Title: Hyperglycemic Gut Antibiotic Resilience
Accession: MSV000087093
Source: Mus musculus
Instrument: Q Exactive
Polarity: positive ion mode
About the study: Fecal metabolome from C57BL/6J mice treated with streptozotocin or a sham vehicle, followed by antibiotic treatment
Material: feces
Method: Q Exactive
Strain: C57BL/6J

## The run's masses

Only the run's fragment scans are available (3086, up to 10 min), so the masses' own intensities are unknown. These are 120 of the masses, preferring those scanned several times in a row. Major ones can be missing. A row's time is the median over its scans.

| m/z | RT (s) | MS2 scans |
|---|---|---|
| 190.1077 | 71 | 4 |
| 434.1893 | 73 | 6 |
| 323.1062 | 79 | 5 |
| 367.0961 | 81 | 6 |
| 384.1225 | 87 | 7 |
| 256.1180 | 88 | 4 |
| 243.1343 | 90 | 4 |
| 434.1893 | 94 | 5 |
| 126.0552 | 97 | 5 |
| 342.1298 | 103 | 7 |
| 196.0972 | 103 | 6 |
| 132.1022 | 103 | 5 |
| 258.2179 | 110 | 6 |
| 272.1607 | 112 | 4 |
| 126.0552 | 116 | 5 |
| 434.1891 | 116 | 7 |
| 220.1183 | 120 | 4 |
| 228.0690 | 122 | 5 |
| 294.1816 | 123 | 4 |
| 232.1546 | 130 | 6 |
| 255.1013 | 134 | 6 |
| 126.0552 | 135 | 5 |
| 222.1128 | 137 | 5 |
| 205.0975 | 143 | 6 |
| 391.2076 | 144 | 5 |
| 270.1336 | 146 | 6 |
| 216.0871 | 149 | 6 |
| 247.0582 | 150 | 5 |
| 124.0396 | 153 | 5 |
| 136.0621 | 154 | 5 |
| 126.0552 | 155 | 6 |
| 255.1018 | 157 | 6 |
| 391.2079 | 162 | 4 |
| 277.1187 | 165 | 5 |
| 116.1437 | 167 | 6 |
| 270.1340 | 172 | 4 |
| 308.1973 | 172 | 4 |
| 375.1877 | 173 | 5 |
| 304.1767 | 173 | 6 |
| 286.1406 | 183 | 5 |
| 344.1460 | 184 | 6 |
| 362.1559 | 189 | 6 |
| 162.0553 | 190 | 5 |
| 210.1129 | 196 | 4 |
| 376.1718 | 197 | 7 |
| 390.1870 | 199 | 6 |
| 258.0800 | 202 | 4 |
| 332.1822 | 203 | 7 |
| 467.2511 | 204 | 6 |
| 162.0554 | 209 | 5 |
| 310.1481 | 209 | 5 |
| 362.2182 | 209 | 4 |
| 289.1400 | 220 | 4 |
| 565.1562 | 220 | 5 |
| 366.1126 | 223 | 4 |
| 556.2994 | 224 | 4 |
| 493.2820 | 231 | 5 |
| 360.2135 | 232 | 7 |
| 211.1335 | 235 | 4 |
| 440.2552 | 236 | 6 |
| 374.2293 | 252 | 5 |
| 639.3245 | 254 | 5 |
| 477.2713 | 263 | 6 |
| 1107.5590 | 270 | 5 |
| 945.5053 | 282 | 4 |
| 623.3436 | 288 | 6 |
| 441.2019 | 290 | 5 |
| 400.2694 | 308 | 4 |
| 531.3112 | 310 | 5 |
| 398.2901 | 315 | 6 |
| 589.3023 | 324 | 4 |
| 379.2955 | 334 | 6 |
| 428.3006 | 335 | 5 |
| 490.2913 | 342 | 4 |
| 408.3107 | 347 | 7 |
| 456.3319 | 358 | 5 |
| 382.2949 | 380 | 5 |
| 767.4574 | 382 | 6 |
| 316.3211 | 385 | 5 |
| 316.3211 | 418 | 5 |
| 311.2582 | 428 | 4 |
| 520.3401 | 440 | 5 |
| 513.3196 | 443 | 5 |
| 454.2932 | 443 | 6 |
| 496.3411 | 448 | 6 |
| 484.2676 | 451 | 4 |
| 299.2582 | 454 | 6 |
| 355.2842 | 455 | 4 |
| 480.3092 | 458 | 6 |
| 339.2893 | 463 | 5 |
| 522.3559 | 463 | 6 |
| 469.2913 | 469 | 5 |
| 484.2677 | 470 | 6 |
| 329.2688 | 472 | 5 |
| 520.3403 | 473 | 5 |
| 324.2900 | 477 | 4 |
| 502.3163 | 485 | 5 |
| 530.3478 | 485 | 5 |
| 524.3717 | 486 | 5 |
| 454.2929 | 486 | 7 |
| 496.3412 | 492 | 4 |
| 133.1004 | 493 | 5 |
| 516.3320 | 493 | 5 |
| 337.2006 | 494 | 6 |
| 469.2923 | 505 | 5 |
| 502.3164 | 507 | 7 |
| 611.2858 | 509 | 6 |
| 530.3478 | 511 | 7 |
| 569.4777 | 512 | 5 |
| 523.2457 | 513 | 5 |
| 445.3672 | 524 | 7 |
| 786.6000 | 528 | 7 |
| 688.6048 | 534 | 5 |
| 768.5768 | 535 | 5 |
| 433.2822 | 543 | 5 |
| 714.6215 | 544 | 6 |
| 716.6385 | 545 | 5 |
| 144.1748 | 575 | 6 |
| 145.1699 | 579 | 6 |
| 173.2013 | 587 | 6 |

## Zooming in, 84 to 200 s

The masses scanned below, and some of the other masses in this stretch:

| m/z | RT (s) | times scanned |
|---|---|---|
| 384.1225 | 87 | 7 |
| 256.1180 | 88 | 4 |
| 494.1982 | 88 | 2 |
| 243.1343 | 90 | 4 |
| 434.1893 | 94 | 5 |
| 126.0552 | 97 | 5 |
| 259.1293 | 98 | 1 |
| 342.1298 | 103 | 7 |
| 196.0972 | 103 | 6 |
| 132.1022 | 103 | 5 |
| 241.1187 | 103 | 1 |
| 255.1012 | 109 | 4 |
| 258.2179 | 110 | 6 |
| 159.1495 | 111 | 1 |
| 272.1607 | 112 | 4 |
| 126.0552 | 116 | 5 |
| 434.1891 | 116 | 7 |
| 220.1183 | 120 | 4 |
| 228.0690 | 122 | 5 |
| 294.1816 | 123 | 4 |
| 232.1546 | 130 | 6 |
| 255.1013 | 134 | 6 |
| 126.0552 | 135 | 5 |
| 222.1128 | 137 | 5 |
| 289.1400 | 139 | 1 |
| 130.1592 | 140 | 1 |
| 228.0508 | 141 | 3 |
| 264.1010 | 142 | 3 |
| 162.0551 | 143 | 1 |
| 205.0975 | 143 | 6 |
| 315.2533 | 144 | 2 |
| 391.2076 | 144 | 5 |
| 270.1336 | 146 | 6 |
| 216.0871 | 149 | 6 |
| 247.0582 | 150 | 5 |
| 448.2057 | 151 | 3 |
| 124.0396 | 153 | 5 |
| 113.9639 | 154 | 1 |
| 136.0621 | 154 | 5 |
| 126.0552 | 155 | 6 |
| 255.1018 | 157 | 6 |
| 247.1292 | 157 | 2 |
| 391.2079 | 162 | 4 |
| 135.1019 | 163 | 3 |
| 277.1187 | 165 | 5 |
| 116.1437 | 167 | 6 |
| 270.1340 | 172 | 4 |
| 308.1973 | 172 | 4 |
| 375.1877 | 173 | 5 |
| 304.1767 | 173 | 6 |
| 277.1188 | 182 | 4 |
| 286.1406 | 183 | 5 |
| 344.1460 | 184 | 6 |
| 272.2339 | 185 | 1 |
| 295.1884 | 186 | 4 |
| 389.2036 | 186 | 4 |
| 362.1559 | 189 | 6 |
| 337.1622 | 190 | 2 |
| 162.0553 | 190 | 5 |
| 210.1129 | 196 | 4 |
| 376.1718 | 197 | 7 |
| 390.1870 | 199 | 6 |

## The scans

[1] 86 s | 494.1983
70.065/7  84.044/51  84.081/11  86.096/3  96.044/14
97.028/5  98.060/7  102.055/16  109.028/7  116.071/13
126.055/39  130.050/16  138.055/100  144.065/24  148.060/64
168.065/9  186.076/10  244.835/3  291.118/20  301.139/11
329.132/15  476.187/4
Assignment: Precursor loses C8H13NO5 to 291.118. Assigned ions: 291.118 C11H19N2O7+, 148.060 C5H10NO4+, 144.065 C6H10NO3+, 138.055 C7H8NO2+, 126.055 C6H8NO2+, 84.044 C4H6NO+. Tentatively CC(=O)NC1C(O)OC(CO)C(O)C1OC(C)C(=O)NC(C)C(=O)NC(CCC(=O)O)C(=O)O or a related isomer (C19H31N3O12, [M+H]+).

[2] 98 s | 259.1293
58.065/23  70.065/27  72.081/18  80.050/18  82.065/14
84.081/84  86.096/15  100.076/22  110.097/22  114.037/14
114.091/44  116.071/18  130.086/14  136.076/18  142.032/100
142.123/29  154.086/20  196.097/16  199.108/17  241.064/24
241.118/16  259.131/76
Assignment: Precursor loses H2O to 241.118, C2H4O2 to 199.108, C5H7NO3 to 130.086. By mass alone: 142.123 C8H16NO+, 114.091 C6H12NO+, 84.081 C5H10N+, 70.065 C4H8N+, 58.065 C3H8N+.

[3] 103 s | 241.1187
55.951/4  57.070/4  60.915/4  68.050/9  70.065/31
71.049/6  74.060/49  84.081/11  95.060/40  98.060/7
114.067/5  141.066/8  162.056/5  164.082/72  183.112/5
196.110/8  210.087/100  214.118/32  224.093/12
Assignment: Precursor loses NH3 to 224.093, C6H10O4 to 95.060. By mass alone: 95.060 C5H7N2+, 84.081 C5H10N+, 74.060 C3H8NO+, 70.065 C4H8N+, 68.050 C4H6N+.

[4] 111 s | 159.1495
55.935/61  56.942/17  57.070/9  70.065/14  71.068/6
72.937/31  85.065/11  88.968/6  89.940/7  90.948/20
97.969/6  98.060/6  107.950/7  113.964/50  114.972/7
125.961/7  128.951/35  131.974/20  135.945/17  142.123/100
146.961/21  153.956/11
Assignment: Precursor loses NH3 to 142.123. Assigned product ions: 142.123 C8H16NO+, 85.065 C5H9O+, 70.065 C4H8N+, 57.070 C4H9+. [M+H]+ of C8H18N2O; probably C3:0 Cadaverine, CCC(=O)NCCCCCN or a near isomer. Much of the strong signal is not assigned to this ion.

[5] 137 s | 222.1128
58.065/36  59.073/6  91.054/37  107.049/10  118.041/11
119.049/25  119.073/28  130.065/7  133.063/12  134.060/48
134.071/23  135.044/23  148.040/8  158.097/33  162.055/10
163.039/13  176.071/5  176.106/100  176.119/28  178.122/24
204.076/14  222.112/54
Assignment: Precursor loses CO2 to 178.122, C3H9N to 163.039, CH2O2 + H2O to 158.097. Peaks explained: 178.122 C11H16NO+, 158.097 C11H12N+, 134.060 C8H8NO+, 119.049 C8H7O+, 91.054 C7H7+, 58.065 C3H8N+. C12H16NO3+; most likely C12H15NO3 as [M+H]+. No structure assigned.

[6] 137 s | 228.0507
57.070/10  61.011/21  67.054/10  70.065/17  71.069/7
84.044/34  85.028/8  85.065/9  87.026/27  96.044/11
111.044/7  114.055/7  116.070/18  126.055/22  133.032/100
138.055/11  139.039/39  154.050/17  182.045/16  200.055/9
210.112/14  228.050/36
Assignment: Precursor loses CH2O2 to 182.045, C2H2O3 to 154.050. Tentative composition C9H10NO6+. A better scan would help confirm this.

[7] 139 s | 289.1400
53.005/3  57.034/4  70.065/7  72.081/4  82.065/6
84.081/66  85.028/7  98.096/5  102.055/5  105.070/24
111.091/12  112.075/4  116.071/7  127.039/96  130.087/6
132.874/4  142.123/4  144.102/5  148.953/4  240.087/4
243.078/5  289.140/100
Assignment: The ion is C12H21N2O6+. Likely class: Carboxylic acids and derivatives. A better scan would help confirm this.
Chance of each structure for C12H20N2O6 [M+H]+: NCCCCC(NC(=O)CCCC(=O)C(=O)O)C(=O)O (in silico) 0.08; CC(=O)NCCCC(NC(=O)CCCC(=O)O)C(=O)O (in silico) 0.03; other 0.89

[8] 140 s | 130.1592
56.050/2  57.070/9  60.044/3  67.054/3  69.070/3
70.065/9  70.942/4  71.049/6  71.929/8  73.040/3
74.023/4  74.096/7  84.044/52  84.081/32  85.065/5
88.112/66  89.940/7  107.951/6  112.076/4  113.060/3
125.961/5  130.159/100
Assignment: Precursor loses C3H6 to 88.112, C4H8 to 74.096. Assigned ions: 88.112 C5H14N+, 74.096 C4H12N+, 69.070 C5H9+, 57.070 C4H9+. Tentative composition C8H20N+.

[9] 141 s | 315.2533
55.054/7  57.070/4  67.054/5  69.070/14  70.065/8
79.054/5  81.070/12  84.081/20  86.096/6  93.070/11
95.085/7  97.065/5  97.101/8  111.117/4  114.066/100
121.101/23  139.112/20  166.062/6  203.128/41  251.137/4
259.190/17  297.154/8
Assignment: Precursor loses C4H8 to 259.190. By mass alone: 139.112 C9H15O+, 114.066 C4H8N3O+, 84.081 C5H10N+, 81.070 C6H9+, 69.070 C5H9+.

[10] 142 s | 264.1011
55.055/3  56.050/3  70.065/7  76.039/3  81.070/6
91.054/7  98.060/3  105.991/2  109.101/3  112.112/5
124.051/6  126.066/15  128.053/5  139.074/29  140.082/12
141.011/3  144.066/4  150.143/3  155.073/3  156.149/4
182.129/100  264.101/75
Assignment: By mass alone: 140.082 C6H10N3O+, 126.066 C5H8N3O+, 91.054 C7H7+, 81.070 C6H9+, 70.065 C4H8N+. Ranked ion formulas (unconfirmed): C9H18N3O4S+ 0.47.

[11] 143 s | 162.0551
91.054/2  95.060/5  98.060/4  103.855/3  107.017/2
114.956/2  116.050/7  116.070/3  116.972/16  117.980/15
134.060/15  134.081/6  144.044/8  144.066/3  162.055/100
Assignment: Precursor loses H2O to 144.044, CO to 134.060, CH2O2 to 116.050. Fragments: 144.044 C9H6NO+, 134.060 C8H8NO+, 116.050 C8H6N+, 91.054 C7H7+. C9H8NO2+; most likely C9H7NO2 as [M+H]+. No structure assigned.

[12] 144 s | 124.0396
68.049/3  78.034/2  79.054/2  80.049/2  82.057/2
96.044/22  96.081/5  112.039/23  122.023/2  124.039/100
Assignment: Precursor loses CO to 96.044, CH2O2 to 78.034. Fragment formulas: 96.044 C5H6NO+, 68.049 C4H6N+. C6H6NO2+; most likely C6H5NO2 as [M+H]+. No structure assigned.

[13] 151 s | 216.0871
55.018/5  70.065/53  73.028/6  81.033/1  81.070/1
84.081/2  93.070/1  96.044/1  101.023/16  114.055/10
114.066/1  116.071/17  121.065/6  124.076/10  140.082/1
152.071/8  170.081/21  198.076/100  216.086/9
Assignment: Precursor loses H2O to 198.076, CH2O2 to 170.081. Assigned product ions: 198.076 C9H12NO4+, 170.081 C8H12NO3+, 70.065 C4H8N+. Likely Succinyl-L-proline, O=C(O)CCC(=O)N1CCCC1C(=O)O (C9H13NO5, [M+H]+). Likely class: Carboxylic acids and derivatives.
Chance of each structure for C9H13NO5 [M+H]+: Succinyl-L-proline, O=C(O)CCC(=O)N1CCCC1C(=O)O 0.78; other 0.22

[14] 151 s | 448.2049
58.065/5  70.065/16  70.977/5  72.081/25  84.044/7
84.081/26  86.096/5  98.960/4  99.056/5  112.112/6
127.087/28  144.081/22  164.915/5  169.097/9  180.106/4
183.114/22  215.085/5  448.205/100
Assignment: By mass alone: 144.081 C10H10N+, 127.087 C6H11N2O+, 84.081 C5H10N+, 72.081 C4H10N+, 70.065 C4H8N+.

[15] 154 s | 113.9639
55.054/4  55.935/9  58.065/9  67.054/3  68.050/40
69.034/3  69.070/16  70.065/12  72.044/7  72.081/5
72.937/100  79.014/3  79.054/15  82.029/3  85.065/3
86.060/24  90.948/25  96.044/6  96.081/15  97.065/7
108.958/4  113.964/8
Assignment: Probably not a sample metabolite as such: iron adduct ion, FeC2H4NO+.

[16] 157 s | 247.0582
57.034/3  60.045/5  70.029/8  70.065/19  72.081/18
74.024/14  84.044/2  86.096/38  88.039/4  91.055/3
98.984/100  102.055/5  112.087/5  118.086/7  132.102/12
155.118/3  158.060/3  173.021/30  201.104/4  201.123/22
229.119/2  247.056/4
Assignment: By mass alone: 86.096 C5H12N+, 74.024 C2H4NO2+, 72.081 C4H10N+, 70.065 C4H8N+, 70.029 C3H4NO+.

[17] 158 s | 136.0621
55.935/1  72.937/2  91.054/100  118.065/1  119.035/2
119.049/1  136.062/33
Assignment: The ion is C5H6N5+. Much of the strong signal is not assigned to this ion.

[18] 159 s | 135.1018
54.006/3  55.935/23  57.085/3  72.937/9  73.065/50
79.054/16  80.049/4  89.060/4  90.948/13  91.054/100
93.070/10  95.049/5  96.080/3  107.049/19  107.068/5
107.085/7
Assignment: Assigned product ions: 89.060 C4H9O2+, 73.065 C4H9O+. The ion is C6H15O3+. Much of the strong signal is not assigned to this ion.

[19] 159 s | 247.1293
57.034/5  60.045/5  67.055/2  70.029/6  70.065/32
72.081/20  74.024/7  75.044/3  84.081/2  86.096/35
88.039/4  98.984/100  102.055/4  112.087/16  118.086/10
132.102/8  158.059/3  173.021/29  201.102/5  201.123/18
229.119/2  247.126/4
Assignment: Precursor loses CH2O2 to 201.123. The ion is C10H19N2O5+. A better scan would help confirm this. Much of the strong signal is not assigned to this ion.

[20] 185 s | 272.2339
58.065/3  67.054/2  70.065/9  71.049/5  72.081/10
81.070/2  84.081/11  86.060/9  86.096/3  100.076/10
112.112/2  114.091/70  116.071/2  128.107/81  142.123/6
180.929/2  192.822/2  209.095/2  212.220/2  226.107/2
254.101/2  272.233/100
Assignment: Assigned ions: 128.107 C7H14NO+, 114.091 C6H12NO+, 100.076 C5H10NO+, 86.060 C4H8NO+, 84.081 C5H10N+, 72.081 C4H10N+. The ion is C14H30N3O2+.

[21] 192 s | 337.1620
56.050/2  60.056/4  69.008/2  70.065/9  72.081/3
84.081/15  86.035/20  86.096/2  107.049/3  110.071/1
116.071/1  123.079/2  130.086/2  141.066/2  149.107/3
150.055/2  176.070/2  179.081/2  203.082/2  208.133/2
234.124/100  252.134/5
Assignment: Fragments: 234.124 C12H16N3O2+, 84.081 C5H10N+. C14H21N6O4+ fits the precursor's mass; [M+H]+ of C14H20N6O4. Structure not assigned.

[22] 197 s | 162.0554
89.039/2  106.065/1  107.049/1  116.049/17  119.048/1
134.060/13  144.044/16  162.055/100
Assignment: Fragment formulas: 144.044 C9H6NO+, 134.060 C8H8NO+, 116.049 C8H6N+. The ion is C9H8NO2+. Likely class: Quinolines and derivatives.

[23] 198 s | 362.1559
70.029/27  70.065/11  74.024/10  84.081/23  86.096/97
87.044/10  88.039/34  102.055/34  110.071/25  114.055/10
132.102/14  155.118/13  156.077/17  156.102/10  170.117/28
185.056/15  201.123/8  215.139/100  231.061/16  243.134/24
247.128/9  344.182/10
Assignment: Fragment formulas: 215.139 C10H19N2O3+, 86.096 C5H12N+. C14H24N3O8+; most likely C14H23N3O8 as [M+H]+. No structure assigned.
Chance of each structure for C14H23N3O8 [M+H]+: Asp-Asp-Ile, CCC(C)C(NC(=O)C(CC(=O)O)NC(=O)C(N)CC(=O)O)C(=O)O 0.10; Asp-Asp-Leu, CC(C)CC(NC(=O)C(CC(=O)O)NC(=O)C(N)CC(=O)O)C(=O)O 0.04; other 0.86

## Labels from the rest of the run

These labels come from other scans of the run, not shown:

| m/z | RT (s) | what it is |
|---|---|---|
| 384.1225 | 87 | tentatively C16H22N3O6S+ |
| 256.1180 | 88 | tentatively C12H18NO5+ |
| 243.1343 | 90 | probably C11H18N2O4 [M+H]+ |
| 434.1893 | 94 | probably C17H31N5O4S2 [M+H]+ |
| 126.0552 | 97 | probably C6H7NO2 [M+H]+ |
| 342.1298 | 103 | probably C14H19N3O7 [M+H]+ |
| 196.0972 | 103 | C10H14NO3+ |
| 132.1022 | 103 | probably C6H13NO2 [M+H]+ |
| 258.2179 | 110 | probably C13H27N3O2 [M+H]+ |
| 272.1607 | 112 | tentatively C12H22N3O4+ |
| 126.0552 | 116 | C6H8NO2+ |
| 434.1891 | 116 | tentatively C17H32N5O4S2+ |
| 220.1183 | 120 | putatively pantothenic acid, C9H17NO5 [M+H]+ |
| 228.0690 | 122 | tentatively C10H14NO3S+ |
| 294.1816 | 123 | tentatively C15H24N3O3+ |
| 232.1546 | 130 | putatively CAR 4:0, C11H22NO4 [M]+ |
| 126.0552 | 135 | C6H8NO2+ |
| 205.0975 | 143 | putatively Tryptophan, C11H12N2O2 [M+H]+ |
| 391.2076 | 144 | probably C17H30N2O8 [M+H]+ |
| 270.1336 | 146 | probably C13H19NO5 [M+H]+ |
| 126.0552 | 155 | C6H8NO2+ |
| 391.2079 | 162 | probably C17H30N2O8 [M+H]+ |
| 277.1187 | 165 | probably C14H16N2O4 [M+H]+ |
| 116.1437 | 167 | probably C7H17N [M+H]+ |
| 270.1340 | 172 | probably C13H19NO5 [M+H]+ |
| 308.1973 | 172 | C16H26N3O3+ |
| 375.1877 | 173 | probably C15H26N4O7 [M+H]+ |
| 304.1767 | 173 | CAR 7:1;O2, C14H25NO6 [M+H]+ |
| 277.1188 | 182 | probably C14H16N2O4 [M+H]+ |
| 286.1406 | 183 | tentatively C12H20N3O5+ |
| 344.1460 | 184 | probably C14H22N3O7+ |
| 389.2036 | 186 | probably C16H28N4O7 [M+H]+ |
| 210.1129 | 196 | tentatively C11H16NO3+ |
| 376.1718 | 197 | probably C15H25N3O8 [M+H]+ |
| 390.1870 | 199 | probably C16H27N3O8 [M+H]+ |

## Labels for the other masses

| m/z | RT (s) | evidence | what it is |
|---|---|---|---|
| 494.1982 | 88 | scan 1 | tentatively CC(=O)NC1C(O)OC(CO)C(O)C1OC(C)C(=O)NC(C)C(=O)NC(CCC(=O)O)C(=O)O or an isomer, C19H31N3O12 [M+H]+ |
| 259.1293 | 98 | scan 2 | unlabelled |
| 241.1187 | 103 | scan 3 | unlabelled |
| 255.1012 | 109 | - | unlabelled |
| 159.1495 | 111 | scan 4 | likely C3:0 Cadaverine or an isomer, C8H18N2O [M+H]+ (the spectrum may be mixed) |
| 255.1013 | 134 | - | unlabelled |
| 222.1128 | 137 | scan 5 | probably C12H15NO3 [M+H]+ |
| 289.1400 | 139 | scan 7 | probably C12H21N2O6+ |
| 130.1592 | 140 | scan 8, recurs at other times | tentatively C8H20N+ (perhaps background, or a peak's tail) |
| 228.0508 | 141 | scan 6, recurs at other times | tentatively C9H10NO6+ (perhaps background, or a peak's tail) |
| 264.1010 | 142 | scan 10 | unlabelled |
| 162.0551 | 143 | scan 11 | probably C9H7NO2 [M+H]+ |
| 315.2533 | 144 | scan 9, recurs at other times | unlabelled (perhaps background, or a peak's tail) |
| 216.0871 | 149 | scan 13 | likely Succinyl-L-proline, C9H13NO5 [M+H]+ |
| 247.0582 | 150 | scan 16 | unlabelled |
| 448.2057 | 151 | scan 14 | unlabelled |
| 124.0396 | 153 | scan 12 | probably C6H5NO2 [M+H]+ |
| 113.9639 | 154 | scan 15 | probably an iron adduct ion |
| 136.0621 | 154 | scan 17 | probably C5H6N5+ (the spectrum may be mixed) |
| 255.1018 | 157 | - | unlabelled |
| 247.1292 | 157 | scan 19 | probably C10H19N2O5+ (the spectrum may be mixed) |
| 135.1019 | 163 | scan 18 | probably C6H15O3+ (the spectrum may be mixed) |
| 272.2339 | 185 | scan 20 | C14H30N3O2+ |
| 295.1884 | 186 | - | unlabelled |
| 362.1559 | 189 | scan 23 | probably C14H23N3O8 [M+H]+ |
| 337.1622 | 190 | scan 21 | probably C14H20N6O4 [M+H]+ |
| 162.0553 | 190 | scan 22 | C9H8NO2+ |